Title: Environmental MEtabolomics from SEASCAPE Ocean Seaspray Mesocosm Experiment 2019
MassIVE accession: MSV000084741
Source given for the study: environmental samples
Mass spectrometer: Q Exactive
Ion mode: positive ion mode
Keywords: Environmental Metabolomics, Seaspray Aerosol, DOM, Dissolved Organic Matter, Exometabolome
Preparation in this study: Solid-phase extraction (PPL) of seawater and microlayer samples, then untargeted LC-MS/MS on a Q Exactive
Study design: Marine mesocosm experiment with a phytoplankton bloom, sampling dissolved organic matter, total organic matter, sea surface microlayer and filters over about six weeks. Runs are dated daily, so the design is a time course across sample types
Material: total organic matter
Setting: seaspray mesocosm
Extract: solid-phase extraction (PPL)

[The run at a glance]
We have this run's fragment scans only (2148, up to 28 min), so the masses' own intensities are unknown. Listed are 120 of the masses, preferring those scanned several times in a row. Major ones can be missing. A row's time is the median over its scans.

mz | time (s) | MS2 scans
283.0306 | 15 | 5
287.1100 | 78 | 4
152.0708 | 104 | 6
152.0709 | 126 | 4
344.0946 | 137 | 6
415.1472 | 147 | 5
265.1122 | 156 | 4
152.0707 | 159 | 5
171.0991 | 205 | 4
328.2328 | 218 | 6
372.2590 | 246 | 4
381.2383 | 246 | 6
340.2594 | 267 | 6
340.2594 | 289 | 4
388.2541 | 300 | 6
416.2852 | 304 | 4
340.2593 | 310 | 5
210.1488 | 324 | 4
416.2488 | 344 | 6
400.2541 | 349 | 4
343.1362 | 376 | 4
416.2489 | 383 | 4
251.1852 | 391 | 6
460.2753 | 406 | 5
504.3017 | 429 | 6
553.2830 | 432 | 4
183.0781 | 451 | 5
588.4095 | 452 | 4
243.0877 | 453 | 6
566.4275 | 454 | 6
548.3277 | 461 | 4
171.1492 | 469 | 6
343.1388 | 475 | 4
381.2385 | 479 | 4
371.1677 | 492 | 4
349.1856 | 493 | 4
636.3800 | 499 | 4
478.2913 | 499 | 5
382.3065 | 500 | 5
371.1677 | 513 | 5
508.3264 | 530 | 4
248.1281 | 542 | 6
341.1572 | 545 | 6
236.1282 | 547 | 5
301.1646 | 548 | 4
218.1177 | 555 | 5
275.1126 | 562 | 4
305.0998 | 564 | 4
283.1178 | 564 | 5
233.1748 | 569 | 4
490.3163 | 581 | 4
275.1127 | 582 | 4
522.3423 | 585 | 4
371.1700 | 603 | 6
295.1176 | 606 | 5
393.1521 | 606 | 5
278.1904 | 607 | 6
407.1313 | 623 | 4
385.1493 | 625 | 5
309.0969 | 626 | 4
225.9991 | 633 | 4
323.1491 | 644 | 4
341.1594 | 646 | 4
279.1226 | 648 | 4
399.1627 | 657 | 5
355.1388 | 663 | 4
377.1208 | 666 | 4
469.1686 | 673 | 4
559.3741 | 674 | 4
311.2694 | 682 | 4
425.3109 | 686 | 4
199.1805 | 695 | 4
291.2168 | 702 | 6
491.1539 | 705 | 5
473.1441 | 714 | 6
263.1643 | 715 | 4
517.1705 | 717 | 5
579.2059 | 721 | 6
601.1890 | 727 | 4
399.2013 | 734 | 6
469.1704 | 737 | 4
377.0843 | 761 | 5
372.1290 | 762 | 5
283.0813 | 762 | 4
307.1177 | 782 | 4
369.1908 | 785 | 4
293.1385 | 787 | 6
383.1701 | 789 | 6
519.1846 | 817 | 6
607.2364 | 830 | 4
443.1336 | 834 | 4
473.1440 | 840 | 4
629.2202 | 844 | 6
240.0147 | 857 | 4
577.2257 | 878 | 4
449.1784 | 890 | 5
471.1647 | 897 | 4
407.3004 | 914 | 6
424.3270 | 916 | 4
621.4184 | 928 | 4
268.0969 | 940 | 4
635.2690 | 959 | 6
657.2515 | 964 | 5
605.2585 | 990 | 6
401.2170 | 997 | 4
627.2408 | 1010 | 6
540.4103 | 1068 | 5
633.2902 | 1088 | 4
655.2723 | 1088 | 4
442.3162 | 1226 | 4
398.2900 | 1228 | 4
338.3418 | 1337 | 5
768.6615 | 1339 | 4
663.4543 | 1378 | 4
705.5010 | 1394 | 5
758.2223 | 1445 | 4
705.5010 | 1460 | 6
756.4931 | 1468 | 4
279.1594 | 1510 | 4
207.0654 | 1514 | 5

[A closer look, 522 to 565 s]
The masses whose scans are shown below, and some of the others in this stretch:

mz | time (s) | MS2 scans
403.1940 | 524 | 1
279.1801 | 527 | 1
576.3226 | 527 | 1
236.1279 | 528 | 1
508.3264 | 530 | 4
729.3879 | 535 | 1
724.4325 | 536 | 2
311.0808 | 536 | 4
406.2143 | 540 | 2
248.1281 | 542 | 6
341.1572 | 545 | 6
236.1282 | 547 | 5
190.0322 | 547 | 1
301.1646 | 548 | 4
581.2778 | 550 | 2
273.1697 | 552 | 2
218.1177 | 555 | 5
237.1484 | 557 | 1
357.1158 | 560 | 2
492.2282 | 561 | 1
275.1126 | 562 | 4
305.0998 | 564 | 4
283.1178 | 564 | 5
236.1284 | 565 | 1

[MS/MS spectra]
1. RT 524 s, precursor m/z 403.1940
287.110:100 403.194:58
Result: Best ion formula, uncertain: C17H32NaO9+.
Peak formulas, by exact mass: 287.110 C11H20NaO7+; 403.194 C17H32NaO9+ (precursor)

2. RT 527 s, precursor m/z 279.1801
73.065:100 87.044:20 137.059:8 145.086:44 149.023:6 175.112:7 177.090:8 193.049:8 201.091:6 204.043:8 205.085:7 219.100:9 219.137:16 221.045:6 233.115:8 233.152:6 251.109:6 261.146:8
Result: Ion C13H27O6+, likely [M+H]+ of C13H26O6; structure open.
Peak formulas, by exact mass: 73.065 C4H9O+; 87.044 C4H7O2+; 137.059 C8H9O2+; 145.086 C7H13O3+; 175.112 C12H15O+; 177.090 C11H13O2+

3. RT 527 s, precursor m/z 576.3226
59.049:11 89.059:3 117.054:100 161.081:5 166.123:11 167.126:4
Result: Tentatively COC(=O)COCCOCCOCCOCCOCCOCCOCCOCCOCCOCC(=O)OC (C24H46O14, [M+NH4]+). Class: Carboxylic acids and derivatives.
Candidates for C24H46O14 [M+NH4]+, with the chance of each: COC(=O)COCCOCCOCCOCCOCCOCCOCCOCCOCCOCC(=O)OC 0.57; O=C(O)CCOCCOCCOCCOCCOCCOCCOCCOCCOCCOCCC(=O)O 0.08; something else 0.35
Peak formulas, by exact mass: 59.049 C3H7O+; 117.054 C5H9O3+; 161.081 C7H13O4+; 166.123 C10H16NO+

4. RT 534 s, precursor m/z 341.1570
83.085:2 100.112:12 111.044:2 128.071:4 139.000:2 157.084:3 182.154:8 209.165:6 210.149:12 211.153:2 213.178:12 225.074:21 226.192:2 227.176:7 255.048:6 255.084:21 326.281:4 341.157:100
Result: Composition C15H26NaO7+; not identified further. A better scan would help confirm this.

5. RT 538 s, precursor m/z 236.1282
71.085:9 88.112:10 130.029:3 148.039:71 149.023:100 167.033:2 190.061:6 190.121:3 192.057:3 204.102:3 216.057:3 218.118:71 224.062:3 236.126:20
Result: Ion C13H18NO3+, likely [M+H]+ of C13H17NO3; structure open. Class: Benzene and substituted derivatives.
Candidates for C13H17NO3 [M+H]+, with the chance of each: 2-(2-methylbutylcarbamoyl)benzoic acid, CCC(C)CNC(=O)c1ccccc1C(=O)O 0.20; 2-(3-methylbutylcarbamoyl)benzoic acid, CC(C)CCNC(=O)c1ccccc1C(=O)O 0.05; something else 0.75
Peak formulas, by exact mass: 71.085 C5H11+; 88.112 C5H14N+; 148.039 C8H6NO2+ (loss of C5H12O); 149.023 C8H5O3+ (loss of C5H13N); 218.118 C13H16NO2+ (loss of H2O); 236.126 C13H18NO3+ (precursor)

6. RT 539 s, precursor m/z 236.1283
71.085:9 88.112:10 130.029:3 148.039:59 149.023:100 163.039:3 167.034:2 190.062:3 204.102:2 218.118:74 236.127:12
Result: Ion C13H18NO3+, likely [M+H]+ of C13H17NO3; structure open. Class: Benzene and substituted derivatives.
Candidates for C13H17NO3 [M+H]+, with the chance of each: 2-(2-methylbutylcarbamoyl)benzoic acid, CCC(C)CNC(=O)c1ccccc1C(=O)O 0.20; 2-(3-methylbutylcarbamoyl)benzoic acid, CC(C)CCNC(=O)c1ccccc1C(=O)O 0.05; something else 0.75
Peak formulas, by exact mass: 71.085 C5H11+; 88.112 C5H14N+; 148.039 C8H6NO2+ (loss of C5H12O); 149.023 C8H5O3+ (loss of C5H13N); 218.118 C13H16NO2+ (loss of H2O); 236.127 C13H18NO3+ (precursor)

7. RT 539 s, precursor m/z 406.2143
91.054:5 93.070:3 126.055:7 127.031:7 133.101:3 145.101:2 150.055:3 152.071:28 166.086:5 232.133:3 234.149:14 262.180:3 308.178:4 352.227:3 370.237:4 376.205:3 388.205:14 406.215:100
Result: Precursor loses H2O to 388.205, HCl to 370.237. Low-mass fragments fit 166.086 C9H12NO2+, 152.071 C8H10NO2+, 145.101 C11H13+, 133.101 C10H13+, 126.055 C6H8NO2+, 93.070 C7H9+, 91.054 C7H7+. Possible markers: 91.054 (benzyl or tropylium). Tentative formulas, best first: C23H33ClNO3+ 0.38. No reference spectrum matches.

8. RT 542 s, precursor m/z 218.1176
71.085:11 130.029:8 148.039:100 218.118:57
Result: Composition C13H16NO2+; not identified further.
Candidates, with the chance of each: 2-pentylisoindole-1,3-dione, CCCCCN1C(=O)c2ccccc2C1=O as [M+H]+ 0.17; 2-(2,2-dimethylpropyl)isoindole-1,3-dione, CC(C)(C)CN1C(=O)c2ccccc2C1=O as [M+H]+ 0.05; 2-[(2S)-2-methylbutyl]isoindole-1,3-dione, CCC(C)CN1C(=O)c2ccccc2C1=O as [M+H]+ 0.05; 2-(3-methylbutyl)isoindole-1,3-dione, CC(C)CCN1C(=O)c2ccccc2C1=O as [M+H]+ 0.05; 2-(3-methylbutylcarbamoyl)benzoic acid, CC(C)CCNC(=O)c1ccccc1C(=O)O as [M+H-H2O]+ 0.03; something else 0.65
Peak formulas, by exact mass: 71.085 C5H11+; 148.039 C8H6NO2+ (loss of C5H10); 218.118 C13H16NO2+ (precursor)

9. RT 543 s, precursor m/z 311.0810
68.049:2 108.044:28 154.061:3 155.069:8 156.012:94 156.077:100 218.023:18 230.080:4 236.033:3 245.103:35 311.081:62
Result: Neutral formula C12H14N4O4S ([M+H]+); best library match Sulfadimethoxine, SMILES COc1cc(NS(=O)(=O)c2ccc(N)cc2)nc(OC)n1. (Benzenoids / Benzene and substituted derivatives).
Peak formulas, by exact mass: 108.044 C6H6NO+; 154.061 C6H8N3O2+; 156.012 C6H6NO2S+; 156.077 C6H10N3O2+; 218.023 C6H8N3O4S+ (loss of C6H7N); 245.103 C12H13N4O2+ (loss of H2O2S); 311.081 C12H15N4O4S+ (precursor)

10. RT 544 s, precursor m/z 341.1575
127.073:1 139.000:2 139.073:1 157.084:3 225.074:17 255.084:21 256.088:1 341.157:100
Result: Ion C15H26NaO7+, likely [M+Na]+ of C15H26O7; structure open. Class: Fatty Acyls.
Candidates for C15H26O7 [M+Na]+, with the chance of each: CCC(CO)(CO)COC(=O)C=CC(=O)OCC(C)(C)CO (in silico) 0.11; something else 0.89
Peak formulas, by exact mass: 139.000 C4H4NaO4+; 139.073 C6H12NaO2+; 157.084 C6H14NaO3+; 225.074 C9H14NaO5+; 255.084 C10H16NaO6+ (loss of C5H10O); 341.157 C15H26NaO7+ (precursor)

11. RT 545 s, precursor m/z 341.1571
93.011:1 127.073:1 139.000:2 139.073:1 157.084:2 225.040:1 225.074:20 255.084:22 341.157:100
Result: Ion C15H26NaO7+, likely [M+Na]+ of C15H26O7; structure open. Class: Fatty Acyls.
Candidates for C15H26O7 [M+Na]+, with the chance of each: CCC(CO)(CO)COC(=O)C=CC(=O)OCC(C)(C)CO (in silico) 0.11; something else 0.89
Peak formulas, by exact mass: 139.000 C4H4NaO4+; 139.073 C6H12NaO2+; 157.084 C6H14NaO3+; 225.074 C9H14NaO5+; 255.084 C10H16NaO6+ (loss of C5H10O); 341.157 C15H26NaO7+ (precursor)

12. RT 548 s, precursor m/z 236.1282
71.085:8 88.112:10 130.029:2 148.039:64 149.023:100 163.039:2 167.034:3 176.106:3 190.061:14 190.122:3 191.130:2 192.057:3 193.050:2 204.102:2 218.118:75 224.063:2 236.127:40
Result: Ion C13H18NO3+, likely [M+H]+ of C13H17NO3; structure open. Class: Benzene and substituted derivatives.
Candidates for C13H17NO3 [M+H]+, with the chance of each: 2-(2-methylbutylcarbamoyl)benzoic acid, CCC(C)CNC(=O)c1ccccc1C(=O)O 0.20; 2-(3-methylbutylcarbamoyl)benzoic acid, CC(C)CCNC(=O)c1ccccc1C(=O)O 0.05; something else 0.75
Peak formulas, by exact mass: 71.085 C5H11+; 88.112 C5H14N+; 148.039 C8H6NO2+ (loss of C5H12O); 149.023 C8H5O3+ (loss of C5H13N); 218.118 C13H16NO2+ (loss of H2O); 236.127 C13H18NO3+ (precursor)

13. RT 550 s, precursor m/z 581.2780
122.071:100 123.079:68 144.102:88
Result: Composition C24H46NaO14+; not identified further. Another ion of the same compound would help confirm this.

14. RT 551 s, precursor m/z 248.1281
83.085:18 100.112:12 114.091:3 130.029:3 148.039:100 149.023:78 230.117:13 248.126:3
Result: [M+H]+ of C14H17NO3, probably 2-(cyclohexylcarbamoyl)benzoic acid, O=C(O)c1ccccc1C(=O)NC1CCCCC1. Class: Benzene and substituted derivatives.
Candidates for C14H17NO3 [M+H]+, with the chance of each: 2-(cyclohexylcarbamoyl)benzoic acid, O=C(O)c1ccccc1C(=O)NC1CCCCC1 0.76; something else 0.24
Peak formulas, by exact mass: 83.085 C6H11+; 100.112 C6H14N+; 148.039 C8H6NO2+; 149.023 C8H5O3+ (loss of C6H13N); 230.117 C14H16NO2+ (loss of H2O); 248.126 C14H18NO3+ (precursor)

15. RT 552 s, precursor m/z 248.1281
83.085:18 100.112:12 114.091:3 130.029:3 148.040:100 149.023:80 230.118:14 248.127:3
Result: [M+H]+ of C14H17NO3, probably 2-(cyclohexylcarbamoyl)benzoic acid, O=C(O)c1ccccc1C(=O)NC1CCCCC1. Class: Benzene and substituted derivatives.
Candidates for C14H17NO3 [M+H]+, with the chance of each: 2-(cyclohexylcarbamoyl)benzoic acid, O=C(O)c1ccccc1C(=O)NC1CCCCC1 0.76; something else 0.24
Peak formulas, by exact mass: 83.085 C6H11+; 100.112 C6H14N+; 148.040 C8H6NO2+; 149.023 C8H5O3+ (loss of C6H13N); 230.118 C14H16NO2+ (loss of H2O); 248.127 C14H18NO3+ (precursor)

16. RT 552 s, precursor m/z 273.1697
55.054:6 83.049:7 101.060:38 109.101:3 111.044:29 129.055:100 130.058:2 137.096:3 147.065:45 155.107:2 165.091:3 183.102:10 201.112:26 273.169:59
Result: Composition C14H25O5+; not identified further.
Peak formulas, by exact mass: 55.054 C4H7+; 83.049 C5H7O+; 101.060 C5H9O2+; 111.044 C6H7O2+; 129.055 C6H9O3+; 147.065 C6H11O4+; 183.102 C10H15O3+ (loss of C4H10O2); 201.112 C10H17O4+ (loss of C4H8O); 273.169 C14H25O5+ (precursor)

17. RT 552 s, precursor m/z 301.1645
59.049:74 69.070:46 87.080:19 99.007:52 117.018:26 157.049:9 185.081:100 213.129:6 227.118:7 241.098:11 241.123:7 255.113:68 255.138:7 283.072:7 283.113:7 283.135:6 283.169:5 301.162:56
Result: Low-mass fragments fit 157.049 C7H9O4+, 117.018 C4H5O4+, 99.007 C4H3O3+, 87.080 C5H11O+, 69.070 C5H9+, 59.049 C3H7O+. Formula: undetermined. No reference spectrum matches.

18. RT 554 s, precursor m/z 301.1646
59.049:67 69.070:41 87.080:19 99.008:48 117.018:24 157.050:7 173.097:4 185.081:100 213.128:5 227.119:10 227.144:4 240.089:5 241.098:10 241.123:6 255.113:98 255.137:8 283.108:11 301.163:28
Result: Best ion formula, uncertain: C15H25O6+. A better scan would help confirm this.
Peak formulas, by exact mass: 59.049 C3H7O+; 69.070 C5H9+; 87.080 C5H11O+; 99.008 C4H3O3+; 117.018 C4H5O4+; 157.050 C7H9O4+; 185.081 C9H13O4+; 301.163 C15H25O6+ (precursor)

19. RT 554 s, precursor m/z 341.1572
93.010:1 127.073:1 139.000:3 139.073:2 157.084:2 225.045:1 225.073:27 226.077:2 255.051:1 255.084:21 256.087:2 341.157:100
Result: Ion C15H26NaO7+, likely [M+Na]+ of C15H26O7; structure open. Class: Fatty Acyls.
Candidates for C15H26O7 [M+Na]+, with the chance of each: CCC(CO)(CO)COC(=O)C=CC(=O)OCC(C)(C)CO (in silico) 0.11; something else 0.89
Peak formulas, by exact mass: 139.000 C4H4NaO4+; 139.073 C6H12NaO2+; 157.084 C6H14NaO3+; 225.073 C9H14NaO5+; 255.084 C10H16NaO6+ (loss of C5H10O); 341.157 C15H26NaO7+ (precursor)

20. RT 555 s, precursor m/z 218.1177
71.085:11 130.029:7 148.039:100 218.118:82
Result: Composition C13H16NO2+; not identified further.
Candidates, with the chance of each: 2-pentylisoindole-1,3-dione, CCCCCN1C(=O)c2ccccc2C1=O as [M+H]+ 0.17; 2-(2,2-dimethylpropyl)isoindole-1,3-dione, CC(C)(C)CN1C(=O)c2ccccc2C1=O as [M+H]+ 0.05; 2-[(2S)-2-methylbutyl]isoindole-1,3-dione, CCC(C)CN1C(=O)c2ccccc2C1=O as [M+H]+ 0.05; 2-(3-methylbutyl)isoindole-1,3-dione, CC(C)CCN1C(=O)c2ccccc2C1=O as [M+H]+ 0.05; 2-(3-methylbutylcarbamoyl)benzoic acid, CC(C)CCNC(=O)c1ccccc1C(=O)O as [M+H-H2O]+ 0.03; something else 0.65
Peak formulas, by exact mass: 71.085 C5H11+; 148.039 C8H6NO2+ (loss of C5H10); 218.118 C13H16NO2+ (precursor)

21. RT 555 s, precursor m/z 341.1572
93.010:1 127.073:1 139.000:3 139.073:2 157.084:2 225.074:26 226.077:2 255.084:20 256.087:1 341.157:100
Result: Ion C15H26NaO7+, likely [M+Na]+ of C15H26O7; structure open. Class: Fatty Acyls.
Candidates for C15H26O7 [M+Na]+, with the chance of each: CCC(CO)(CO)COC(=O)C=CC(=O)OCC(C)(C)CO (in silico) 0.11; something else 0.89
Peak formulas, by exact mass: 139.000 C4H4NaO4+; 139.073 C6H12NaO2+; 157.084 C6H14NaO3+; 225.074 C9H14NaO5+; 255.084 C10H16NaO6+ (loss of C5H10O); 341.157 C15H26NaO7+ (precursor)

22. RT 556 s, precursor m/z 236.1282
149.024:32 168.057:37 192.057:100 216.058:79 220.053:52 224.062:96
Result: Composition C13H18NO3+; not identified further. A better scan would help confirm this.

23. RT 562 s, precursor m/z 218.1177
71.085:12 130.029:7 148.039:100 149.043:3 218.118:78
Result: Composition C13H16NO2+; not identified further.
Candidates, with the chance of each: 2-pentylisoindole-1,3-dione, CCCCCN1C(=O)c2ccccc2C1=O as [M+H]+ 0.17; 2-(2,2-dimethylpropyl)isoindole-1,3-dione, CC(C)(C)CN1C(=O)c2ccccc2C1=O as [M+H]+ 0.05; 2-[(2S)-2-methylbutyl]isoindole-1,3-dione, CCC(C)CN1C(=O)c2ccccc2C1=O as [M+H]+ 0.05; 2-(3-methylbutyl)isoindole-1,3-dione, CC(C)CCN1C(=O)c2ccccc2C1=O as [M+H]+ 0.05; 2-(3-methylbutylcarbamoyl)benzoic acid, CC(C)CCNC(=O)c1ccccc1C(=O)O as [M+H-H2O]+ 0.03; something else 0.65
Peak formulas, by exact mass: 71.085 C5H11+; 148.039 C8H6NO2+ (loss of C5H10); 218.118 C13H16NO2+ (precursor)

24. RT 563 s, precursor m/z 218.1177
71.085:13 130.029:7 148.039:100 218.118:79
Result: Composition C13H16NO2+; not identified further.
Candidates, with the chance of each: 2-pentylisoindole-1,3-dione, CCCCCN1C(=O)c2ccccc2C1=O as [M+H]+ 0.17; 2-(2,2-dimethylpropyl)isoindole-1,3-dione, CC(C)(C)CN1C(=O)c2ccccc2C1=O as [M+H]+ 0.05; 2-[(2S)-2-methylbutyl]isoindole-1,3-dione, CCC(C)CN1C(=O)c2ccccc2C1=O as [M+H]+ 0.05; 2-(3-methylbutyl)isoindole-1,3-dione, CC(C)CCN1C(=O)c2ccccc2C1=O as [M+H]+ 0.05; 2-(3-methylbutylcarbamoyl)benzoic acid, CC(C)CCNC(=O)c1ccccc1C(=O)O as [M+H-H2O]+ 0.03; something else 0.65
Peak formulas, by exact mass: 71.085 C5H11+; 148.039 C8H6NO2+ (loss of C5H10); 218.118 C13H16NO2+ (precursor)

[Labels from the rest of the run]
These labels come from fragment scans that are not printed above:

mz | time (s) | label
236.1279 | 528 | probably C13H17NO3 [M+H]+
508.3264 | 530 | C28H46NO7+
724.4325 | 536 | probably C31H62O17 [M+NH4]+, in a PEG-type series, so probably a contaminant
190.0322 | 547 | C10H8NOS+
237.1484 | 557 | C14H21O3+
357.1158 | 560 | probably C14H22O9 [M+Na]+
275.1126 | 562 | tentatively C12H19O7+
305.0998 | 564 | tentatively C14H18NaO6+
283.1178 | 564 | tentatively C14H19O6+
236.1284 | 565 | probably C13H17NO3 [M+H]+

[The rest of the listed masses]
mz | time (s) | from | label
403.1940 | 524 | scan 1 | tentatively C17H32NaO9+
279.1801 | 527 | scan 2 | probably C13H26O6 [M+H]+
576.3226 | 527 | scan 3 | tentatively COC(=O)COCCOCCOCCOCCOCCOCCOCCOCCOCCOCC(=O)OC, C24H46O14 [M+NH4]+, usually a lab contaminant
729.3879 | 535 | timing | probably [M+Na]+ of the molecule that gives 724.4325 (C31H62O17), in a PEG-type series, so probably a contaminant
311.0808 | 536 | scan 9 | putatively Sulfadimethoxine, C12H14N4O4S [M+H]+, often an added standard
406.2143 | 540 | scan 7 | unlabelled
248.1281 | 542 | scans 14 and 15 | likely 2-(cyclohexylcarbamoyl)benzoic acid, C14H17NO3 [M+H]+
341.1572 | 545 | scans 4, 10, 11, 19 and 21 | probably C15H26O7 [M+Na]+
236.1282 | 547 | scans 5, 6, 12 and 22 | probably C13H17NO3 [M+H]+
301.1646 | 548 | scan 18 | tentatively C15H25O6+
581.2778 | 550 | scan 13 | probably C24H46NaO14+
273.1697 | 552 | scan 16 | C14H25O5+
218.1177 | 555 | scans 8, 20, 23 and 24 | C13H16NO2+
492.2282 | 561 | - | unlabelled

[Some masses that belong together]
- At 536 s, 2 masses probably come from one molecule, C31H62O17, in a PEG-type series, so probably a contaminant: 724.4325 [M+NH4]+ and 729.3879 [M+Na]+.